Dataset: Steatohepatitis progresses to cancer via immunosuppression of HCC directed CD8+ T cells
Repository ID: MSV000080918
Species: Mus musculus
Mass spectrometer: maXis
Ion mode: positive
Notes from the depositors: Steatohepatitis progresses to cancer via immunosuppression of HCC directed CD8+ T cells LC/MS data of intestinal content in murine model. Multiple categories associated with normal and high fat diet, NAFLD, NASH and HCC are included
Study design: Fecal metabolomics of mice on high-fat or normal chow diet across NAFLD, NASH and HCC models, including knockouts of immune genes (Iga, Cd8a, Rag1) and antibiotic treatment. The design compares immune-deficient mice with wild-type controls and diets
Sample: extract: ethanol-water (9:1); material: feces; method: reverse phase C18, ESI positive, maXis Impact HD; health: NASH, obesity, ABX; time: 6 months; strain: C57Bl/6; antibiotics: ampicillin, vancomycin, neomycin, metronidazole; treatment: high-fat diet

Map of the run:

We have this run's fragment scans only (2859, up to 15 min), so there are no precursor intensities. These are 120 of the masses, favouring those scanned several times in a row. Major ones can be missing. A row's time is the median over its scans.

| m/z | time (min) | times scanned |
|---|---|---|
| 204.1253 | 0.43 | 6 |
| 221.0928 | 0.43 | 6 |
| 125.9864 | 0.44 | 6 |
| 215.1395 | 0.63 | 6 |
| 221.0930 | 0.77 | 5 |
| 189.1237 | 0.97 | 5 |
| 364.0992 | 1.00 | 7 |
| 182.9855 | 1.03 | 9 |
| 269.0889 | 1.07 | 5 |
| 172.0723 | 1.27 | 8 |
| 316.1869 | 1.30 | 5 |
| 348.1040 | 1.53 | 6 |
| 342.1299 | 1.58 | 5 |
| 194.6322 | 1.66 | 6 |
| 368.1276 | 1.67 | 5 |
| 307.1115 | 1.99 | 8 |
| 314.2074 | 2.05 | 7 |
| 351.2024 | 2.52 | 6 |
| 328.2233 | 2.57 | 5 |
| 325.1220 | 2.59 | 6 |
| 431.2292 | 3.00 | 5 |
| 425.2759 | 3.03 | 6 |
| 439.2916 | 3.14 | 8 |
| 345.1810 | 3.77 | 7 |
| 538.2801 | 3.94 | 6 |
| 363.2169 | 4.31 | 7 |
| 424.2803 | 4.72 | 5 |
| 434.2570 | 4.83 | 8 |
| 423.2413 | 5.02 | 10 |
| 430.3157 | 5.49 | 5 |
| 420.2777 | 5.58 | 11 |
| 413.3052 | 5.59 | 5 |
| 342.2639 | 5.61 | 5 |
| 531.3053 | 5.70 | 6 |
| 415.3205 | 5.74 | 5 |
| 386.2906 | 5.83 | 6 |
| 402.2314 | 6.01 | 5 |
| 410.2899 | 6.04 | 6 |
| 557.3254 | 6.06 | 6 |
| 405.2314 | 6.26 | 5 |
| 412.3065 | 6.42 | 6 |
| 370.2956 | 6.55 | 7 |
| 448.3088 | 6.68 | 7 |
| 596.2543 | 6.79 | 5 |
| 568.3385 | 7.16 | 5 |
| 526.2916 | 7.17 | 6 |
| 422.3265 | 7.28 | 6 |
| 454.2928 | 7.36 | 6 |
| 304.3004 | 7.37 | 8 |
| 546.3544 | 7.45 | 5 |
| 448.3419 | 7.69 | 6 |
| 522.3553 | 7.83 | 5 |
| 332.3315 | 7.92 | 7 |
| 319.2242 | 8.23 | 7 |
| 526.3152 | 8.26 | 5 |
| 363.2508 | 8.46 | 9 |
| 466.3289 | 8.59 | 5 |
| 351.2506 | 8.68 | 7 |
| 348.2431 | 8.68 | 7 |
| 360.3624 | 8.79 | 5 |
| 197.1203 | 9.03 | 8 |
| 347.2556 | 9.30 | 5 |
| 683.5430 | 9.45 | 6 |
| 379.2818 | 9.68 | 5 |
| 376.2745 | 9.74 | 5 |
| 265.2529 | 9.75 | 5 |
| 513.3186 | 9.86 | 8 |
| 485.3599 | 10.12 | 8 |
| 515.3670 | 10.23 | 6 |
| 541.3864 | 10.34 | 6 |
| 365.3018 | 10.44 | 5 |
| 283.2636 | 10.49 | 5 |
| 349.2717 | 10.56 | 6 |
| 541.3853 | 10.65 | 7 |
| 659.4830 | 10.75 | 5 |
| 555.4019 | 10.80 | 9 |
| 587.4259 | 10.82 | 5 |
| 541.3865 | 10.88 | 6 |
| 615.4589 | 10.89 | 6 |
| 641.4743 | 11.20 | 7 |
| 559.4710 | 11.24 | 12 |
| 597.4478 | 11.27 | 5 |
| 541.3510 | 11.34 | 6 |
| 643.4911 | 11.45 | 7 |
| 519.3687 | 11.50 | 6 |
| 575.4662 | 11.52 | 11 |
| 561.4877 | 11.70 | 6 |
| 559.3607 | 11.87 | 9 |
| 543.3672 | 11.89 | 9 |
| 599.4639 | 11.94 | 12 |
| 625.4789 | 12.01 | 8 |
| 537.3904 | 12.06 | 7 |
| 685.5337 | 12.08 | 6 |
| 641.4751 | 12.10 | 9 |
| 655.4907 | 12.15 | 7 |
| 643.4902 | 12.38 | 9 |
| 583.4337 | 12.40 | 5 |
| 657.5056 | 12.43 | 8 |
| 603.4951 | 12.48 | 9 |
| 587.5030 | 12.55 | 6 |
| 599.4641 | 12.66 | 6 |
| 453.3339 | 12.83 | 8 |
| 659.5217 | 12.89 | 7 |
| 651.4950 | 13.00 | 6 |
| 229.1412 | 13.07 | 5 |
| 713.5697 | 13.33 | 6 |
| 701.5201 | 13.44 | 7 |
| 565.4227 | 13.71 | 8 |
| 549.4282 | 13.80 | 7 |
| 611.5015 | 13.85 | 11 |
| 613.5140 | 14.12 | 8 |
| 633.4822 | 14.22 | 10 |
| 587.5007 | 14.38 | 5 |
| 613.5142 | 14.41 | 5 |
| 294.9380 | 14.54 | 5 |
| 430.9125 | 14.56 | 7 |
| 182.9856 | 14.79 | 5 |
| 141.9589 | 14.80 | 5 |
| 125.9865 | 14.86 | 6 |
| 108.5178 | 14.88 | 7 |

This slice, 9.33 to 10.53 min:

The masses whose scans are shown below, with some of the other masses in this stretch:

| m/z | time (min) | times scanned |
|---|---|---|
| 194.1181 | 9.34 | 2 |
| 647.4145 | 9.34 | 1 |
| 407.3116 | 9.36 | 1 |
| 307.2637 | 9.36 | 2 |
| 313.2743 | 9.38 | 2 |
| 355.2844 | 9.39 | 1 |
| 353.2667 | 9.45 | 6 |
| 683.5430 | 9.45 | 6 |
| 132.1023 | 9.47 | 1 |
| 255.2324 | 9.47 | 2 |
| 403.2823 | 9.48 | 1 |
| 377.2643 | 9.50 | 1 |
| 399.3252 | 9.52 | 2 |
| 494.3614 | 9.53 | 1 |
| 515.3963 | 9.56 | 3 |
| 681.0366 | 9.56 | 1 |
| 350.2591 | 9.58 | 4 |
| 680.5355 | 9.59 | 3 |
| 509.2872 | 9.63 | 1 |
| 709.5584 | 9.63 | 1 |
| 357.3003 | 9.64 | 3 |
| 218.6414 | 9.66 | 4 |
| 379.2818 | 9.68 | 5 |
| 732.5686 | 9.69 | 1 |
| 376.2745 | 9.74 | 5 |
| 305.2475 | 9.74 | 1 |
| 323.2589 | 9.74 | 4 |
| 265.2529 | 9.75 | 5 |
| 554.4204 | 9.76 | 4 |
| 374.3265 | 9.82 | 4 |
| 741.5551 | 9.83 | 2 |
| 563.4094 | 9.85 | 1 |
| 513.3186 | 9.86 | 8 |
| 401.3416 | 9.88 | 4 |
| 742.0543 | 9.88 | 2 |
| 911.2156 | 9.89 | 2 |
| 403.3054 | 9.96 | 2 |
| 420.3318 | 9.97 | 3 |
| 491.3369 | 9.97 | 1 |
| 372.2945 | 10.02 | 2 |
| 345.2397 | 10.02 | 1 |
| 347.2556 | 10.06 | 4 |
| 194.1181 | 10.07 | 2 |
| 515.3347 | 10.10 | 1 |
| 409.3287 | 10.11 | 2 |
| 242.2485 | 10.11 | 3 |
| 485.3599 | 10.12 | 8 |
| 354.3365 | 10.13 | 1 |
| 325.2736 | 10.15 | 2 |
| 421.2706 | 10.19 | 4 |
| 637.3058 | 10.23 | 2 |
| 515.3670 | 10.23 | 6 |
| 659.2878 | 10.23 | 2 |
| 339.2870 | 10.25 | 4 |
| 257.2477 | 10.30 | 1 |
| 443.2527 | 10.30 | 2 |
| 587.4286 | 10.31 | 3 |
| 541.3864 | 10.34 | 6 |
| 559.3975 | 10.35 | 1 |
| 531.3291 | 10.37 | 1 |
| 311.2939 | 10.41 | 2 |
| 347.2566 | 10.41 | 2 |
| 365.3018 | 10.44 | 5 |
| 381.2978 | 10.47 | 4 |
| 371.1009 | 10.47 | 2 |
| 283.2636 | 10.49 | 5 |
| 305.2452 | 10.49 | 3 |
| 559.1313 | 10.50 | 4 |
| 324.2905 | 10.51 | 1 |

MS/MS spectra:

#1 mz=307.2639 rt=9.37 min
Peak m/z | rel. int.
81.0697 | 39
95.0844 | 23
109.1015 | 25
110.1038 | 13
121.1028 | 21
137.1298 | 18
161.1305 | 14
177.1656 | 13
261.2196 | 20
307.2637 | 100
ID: A weak lead: FA 18:3 ethyl ester, C20H34O2, [M+H]+.

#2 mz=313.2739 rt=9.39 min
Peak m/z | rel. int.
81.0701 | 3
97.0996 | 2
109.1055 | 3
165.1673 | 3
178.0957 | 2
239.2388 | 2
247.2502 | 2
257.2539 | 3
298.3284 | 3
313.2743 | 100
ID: Tentative composition C19H37O3+.

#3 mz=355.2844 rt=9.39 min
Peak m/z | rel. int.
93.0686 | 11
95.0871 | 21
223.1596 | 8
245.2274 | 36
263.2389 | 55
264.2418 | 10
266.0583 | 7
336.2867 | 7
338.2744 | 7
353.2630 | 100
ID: Likely formula C21H38O4 ([M+H]+, ion C21H39O4+).

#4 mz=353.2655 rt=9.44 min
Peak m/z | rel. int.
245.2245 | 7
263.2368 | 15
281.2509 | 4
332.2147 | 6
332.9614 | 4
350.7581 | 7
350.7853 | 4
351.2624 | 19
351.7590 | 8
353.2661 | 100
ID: The ion is C19H38NaO4+. Another ion of the same compound would help confirm this.

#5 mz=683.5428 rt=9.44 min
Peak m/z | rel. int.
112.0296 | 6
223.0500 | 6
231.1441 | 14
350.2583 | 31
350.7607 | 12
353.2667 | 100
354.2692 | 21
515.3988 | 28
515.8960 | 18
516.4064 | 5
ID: The ion is C38H76NaO8+. (p = 0.99).
Fragment ions: 353.2667: C19H38NaO4+

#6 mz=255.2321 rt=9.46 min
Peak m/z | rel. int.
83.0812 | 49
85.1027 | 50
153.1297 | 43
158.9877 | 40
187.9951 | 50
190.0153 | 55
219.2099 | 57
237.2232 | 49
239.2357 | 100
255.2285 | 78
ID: No formula scored well. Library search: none.

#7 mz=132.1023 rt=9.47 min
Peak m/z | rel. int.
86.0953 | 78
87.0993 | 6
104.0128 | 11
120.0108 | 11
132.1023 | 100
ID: The ion is C6H14NO2+.

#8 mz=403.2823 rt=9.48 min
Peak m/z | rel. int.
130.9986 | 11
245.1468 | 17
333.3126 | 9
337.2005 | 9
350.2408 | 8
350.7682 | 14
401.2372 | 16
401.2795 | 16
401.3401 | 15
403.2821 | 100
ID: Tentative composition C23H40NaO4+. Another ion of the same compound would help confirm this.

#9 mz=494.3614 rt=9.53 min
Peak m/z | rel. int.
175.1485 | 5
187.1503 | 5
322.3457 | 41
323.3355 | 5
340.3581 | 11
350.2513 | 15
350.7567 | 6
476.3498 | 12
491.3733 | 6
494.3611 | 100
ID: The ion is C25H53NO6P+. A better scan would help confirm this.

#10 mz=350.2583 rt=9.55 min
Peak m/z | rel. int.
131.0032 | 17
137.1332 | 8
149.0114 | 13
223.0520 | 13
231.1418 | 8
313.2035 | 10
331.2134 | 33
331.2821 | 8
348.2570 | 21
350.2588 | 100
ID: No formula scored well. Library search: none.

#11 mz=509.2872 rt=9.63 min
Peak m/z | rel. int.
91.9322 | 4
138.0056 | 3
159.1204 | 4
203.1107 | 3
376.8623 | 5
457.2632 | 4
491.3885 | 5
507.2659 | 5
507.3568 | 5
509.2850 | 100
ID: Tentative composition C29H42NaO6+. Another ion of the same compound would help confirm this.

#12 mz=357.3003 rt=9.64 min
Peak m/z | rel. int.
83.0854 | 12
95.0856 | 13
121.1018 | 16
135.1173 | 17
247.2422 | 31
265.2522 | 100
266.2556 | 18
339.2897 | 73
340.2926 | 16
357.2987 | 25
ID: MG 18:1, C21H40O4, [M+H]+ (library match). The chain is known only by its carbons and double bonds.
Fragment ions: 83.0854: C6H11+; 95.0856: C7H11+; 121.1018: C9H13+; 135.1173: C10H15+; 247.2422: C18H31+; 265.2522: C18H33O+ (loss of C3H8O3); 339.2897: C21H39O3+ (loss of H2O); 357.2987: C21H41O4+ (precursor)

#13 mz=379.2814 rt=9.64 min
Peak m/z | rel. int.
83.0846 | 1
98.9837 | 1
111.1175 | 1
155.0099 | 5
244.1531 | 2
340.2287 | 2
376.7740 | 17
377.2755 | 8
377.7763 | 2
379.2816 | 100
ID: Elutes with scan 12, and the two masses fit one molecule, C21H40O4, as [M+H]+ there and [M+Na]+ here. That would make the ion C21H40NaO4+.

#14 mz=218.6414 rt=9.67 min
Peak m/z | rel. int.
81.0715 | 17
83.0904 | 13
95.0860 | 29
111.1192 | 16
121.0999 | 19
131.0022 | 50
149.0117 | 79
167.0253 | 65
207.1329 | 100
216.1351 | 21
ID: No formula scored well. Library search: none.

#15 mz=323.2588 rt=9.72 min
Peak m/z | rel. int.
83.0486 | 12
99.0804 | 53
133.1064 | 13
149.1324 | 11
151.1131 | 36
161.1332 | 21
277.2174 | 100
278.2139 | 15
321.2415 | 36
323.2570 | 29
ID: Likely formula C20H34O3 ([M+H]+, ion C20H35O3+).

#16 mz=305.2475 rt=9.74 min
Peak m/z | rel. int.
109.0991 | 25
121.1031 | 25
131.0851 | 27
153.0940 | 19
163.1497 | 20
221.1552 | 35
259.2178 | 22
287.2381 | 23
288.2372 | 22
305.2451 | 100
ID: Losses from the precursor: H2O to 287.2381. Low-mass fragments fit 131.0851 C10H11+. No formula scored well. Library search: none.

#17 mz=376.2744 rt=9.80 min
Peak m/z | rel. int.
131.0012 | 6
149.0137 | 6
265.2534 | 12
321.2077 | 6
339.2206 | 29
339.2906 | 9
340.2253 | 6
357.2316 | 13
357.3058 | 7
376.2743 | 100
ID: No formula scored well. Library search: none.

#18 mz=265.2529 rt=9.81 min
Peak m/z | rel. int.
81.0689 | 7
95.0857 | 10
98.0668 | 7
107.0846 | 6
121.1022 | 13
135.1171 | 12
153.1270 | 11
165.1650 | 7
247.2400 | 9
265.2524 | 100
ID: The ion is C18H33O+. May be an in-source fragment.

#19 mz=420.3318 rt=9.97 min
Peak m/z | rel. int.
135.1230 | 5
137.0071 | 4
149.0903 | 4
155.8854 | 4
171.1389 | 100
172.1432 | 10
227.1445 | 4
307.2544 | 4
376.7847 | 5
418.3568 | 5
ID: Likely Triethylene glycol bis(2-ethylhexanoate), CCCCC(CC)C(=O)OCCOCCOCCOC(=O)C(CC)CCCC or a close isomer (C22H42O6, [M+NH4]+). A better scan would help confirm this. (p = 0.70).
Structure candidates for C22H42O6 [M+NH4]+, most likely first: Triethylene glycol bis(2-ethylhexanoate), CCCCC(CC)C(=O)OCCOCCOCCOC(=O)C(CC)CCCC, p=33%; none of these, p=67%
Fragment ions: 171.1389: C10H19O2+

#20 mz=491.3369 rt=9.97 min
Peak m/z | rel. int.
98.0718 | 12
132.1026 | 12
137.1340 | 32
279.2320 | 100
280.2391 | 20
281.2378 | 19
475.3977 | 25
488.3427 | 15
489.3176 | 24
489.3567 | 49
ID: Tentative composition C29H47O6+.

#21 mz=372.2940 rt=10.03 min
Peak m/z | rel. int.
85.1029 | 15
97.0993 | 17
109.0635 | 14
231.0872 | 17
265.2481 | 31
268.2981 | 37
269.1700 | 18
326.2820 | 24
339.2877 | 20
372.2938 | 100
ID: The ion is C21H42NO2S+. A better scan would help confirm this. Much of the strong signal is not assigned to this ion.

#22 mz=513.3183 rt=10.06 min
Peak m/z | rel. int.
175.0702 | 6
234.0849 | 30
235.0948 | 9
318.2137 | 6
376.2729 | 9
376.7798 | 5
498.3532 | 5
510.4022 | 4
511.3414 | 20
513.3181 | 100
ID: Tentative composition C29H46NaO6+. A better scan would help confirm this.

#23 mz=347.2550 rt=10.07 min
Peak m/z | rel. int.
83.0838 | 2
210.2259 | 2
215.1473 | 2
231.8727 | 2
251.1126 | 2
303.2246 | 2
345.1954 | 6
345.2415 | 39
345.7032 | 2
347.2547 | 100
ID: Tentative composition C20H36NaO3+. A better scan would help confirm this.

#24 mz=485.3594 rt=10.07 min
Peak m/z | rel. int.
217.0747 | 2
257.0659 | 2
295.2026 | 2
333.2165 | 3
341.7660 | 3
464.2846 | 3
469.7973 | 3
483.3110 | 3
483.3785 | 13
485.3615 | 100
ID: Tentative composition C29H50NaO4+. Another ion of the same compound would help confirm this.

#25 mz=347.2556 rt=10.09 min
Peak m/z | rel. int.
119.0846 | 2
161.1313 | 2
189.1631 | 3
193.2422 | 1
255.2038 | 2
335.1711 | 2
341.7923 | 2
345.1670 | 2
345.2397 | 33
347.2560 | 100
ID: Tentative composition C20H36NaO3+. A better scan would help confirm this.

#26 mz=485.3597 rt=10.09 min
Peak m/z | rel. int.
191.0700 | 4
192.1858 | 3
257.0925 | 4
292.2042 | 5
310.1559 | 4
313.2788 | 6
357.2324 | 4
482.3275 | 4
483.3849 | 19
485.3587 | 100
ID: Tentative composition C29H50NaO4+. Another ion of the same compound would help confirm this.

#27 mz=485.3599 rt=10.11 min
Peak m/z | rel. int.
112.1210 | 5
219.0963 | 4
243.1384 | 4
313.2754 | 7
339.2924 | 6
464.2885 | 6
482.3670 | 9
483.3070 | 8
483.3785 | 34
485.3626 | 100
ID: The ion is C29H50NaO4+. Another ion of the same compound would help confirm this.

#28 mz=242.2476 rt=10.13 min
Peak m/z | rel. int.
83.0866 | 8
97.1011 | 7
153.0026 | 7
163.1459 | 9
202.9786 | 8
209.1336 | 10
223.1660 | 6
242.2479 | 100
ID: Tentative composition C15H32NO+. A better scan would help confirm this.

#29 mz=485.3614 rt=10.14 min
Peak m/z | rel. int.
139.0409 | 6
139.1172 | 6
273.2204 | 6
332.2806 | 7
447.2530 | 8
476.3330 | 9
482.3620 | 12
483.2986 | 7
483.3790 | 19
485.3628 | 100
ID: Tentative composition C31H49O4+. A better scan would help confirm this.

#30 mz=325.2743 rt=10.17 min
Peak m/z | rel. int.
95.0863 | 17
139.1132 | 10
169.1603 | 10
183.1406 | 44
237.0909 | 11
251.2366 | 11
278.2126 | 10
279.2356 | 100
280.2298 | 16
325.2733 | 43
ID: Tentative composition C20H37O3+. A better scan would help confirm this. Much of the strong signal is not assigned to this ion.

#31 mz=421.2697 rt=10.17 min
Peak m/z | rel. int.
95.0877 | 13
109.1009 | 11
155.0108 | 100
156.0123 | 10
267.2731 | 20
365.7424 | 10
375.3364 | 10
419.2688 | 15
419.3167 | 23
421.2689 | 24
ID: Low-mass fragments fit 109.1009 C8H13+. No formula scored well. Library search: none.

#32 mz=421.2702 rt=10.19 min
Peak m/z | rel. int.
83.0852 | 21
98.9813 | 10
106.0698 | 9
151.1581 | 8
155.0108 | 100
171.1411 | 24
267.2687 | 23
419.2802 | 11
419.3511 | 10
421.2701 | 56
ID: Low-mass fragments fit 83.0852 C6H11+. No formula scored well. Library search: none.

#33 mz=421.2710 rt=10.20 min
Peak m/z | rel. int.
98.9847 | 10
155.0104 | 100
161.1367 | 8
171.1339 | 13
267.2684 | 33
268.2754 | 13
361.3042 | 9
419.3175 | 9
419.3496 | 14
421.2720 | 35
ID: Tentative composition C21H42O6P+. (p = 0.63).
Fragment ions: 98.9847: H4O4P+; 155.0104: C3H8O5P+; 267.2684: C18H35O+ (loss of C3H7O5P); 421.2720: C21H42O6P+ (precursor)

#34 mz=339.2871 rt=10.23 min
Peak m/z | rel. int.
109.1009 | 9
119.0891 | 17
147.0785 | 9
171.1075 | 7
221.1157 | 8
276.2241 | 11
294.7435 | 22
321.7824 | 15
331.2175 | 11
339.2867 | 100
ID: The ion is C19H40NaO3+. Another ion of the same compound would help confirm this.

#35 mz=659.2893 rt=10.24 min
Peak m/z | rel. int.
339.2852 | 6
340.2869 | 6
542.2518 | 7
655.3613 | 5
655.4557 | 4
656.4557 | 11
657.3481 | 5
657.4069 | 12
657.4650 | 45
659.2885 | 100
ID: No formula scored well. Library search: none.

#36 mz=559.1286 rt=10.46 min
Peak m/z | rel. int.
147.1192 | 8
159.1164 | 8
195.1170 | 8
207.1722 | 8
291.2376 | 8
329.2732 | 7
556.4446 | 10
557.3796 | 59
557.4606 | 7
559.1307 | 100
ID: Low-mass fragments fit 159.1164 C12H15+. No formula scored well. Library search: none.

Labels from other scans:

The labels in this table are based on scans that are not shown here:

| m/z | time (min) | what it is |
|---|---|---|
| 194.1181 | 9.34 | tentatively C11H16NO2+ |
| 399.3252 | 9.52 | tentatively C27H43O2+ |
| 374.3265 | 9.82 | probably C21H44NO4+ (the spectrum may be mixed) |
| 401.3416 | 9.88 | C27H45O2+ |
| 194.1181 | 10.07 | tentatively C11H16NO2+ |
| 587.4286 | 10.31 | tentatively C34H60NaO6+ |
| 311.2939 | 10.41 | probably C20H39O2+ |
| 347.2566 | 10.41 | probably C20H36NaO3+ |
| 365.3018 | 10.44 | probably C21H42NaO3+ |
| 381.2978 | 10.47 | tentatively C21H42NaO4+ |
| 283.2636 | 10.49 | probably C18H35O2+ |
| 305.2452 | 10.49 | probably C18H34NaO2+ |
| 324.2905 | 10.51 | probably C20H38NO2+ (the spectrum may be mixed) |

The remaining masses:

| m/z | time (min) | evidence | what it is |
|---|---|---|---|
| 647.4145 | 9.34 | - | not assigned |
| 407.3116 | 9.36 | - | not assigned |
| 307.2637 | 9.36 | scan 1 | tentatively FA 18:3 ethyl ester, C20H34O2 [M+H]+ |
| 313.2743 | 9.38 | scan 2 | tentatively C19H37O3+ |
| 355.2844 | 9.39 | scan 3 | probably C21H38O4 [M+H]+ |
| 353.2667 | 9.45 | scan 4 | probably C19H38NaO4+ |
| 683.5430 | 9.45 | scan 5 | C38H76NaO8+ |
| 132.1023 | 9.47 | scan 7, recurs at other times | probably C6H14NO2+ (perhaps background, or a peak's tail) |
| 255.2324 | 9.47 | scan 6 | not assigned |
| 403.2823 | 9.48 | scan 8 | tentatively C23H40NaO4+ |
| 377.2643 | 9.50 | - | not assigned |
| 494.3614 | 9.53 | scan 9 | probably C25H53NO6P+ |
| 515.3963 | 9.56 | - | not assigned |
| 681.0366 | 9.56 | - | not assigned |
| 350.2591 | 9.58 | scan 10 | not assigned |
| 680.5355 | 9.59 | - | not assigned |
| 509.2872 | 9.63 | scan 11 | tentatively C29H42NaO6+ |
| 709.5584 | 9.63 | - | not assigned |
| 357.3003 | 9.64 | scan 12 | putatively MG 18:1, C21H40O4 [M+H]+ |
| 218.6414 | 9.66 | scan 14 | not assigned |
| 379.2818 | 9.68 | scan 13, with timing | probably [M+Na]+ of the molecule that gives 357.3003 (putatively MG 18:1) |
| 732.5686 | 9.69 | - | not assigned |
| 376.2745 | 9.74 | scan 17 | not assigned |
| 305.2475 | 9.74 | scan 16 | not assigned |
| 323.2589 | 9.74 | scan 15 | probably C20H34O3 [M+H]+ |
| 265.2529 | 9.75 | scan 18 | probably C18H33O+ |
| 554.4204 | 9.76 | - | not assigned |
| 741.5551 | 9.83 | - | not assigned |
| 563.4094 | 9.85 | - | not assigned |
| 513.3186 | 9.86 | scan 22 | tentatively C29H46NaO6+ |
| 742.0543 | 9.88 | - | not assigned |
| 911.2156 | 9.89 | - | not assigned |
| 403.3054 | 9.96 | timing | probably [M+H]+ of the molecule that gives 420.3318 (likely Triethylene glycol bis(2-ethylhexanoate) or an isomer), usually a lab contaminant |
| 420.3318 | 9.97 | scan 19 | likely Triethylene glycol bis(2-ethylhexanoate) or an isomer, C22H42O6 [M+NH4]+, usually a lab contaminant |
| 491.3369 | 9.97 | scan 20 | tentatively C29H47O6+ |
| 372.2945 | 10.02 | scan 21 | probably C21H42NO2S+ (the spectrum may be mixed) |
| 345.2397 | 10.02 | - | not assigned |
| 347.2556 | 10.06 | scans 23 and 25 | tentatively C20H36NaO3+ |
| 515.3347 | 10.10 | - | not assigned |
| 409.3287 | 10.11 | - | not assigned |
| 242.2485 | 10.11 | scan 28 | tentatively C15H32NO+ |
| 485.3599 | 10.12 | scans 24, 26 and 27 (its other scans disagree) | tentatively C29H50NaO4+ |
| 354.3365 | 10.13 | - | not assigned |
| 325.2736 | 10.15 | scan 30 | tentatively C20H37O3+ (the spectrum may be mixed) |
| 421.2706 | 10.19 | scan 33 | tentatively C21H42O6P+ |
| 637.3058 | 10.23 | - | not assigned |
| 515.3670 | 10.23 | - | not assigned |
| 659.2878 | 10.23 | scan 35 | not assigned |
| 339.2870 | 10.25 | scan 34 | probably C19H40NaO3+ |
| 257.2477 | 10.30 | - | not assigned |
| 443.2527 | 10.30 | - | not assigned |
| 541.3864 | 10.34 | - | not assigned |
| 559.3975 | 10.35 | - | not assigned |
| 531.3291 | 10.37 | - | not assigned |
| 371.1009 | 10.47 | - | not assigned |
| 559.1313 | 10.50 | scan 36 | not assigned |

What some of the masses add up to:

- At 9.64 min, 2 masses probably come from one molecule, putatively MG 18:1 (C21H40O4): 357.3003 [M+H]+ and 379.2818 [M+Na]+.
- At 9.97 min, 2 masses probably come from one molecule, likely Triethylene glycol bis(2-ethylhexanoate) or an isomer (C22H42O6), usually a lab contaminant: 420.3318 [M+NH4]+ and 403.3054 [M+H]+.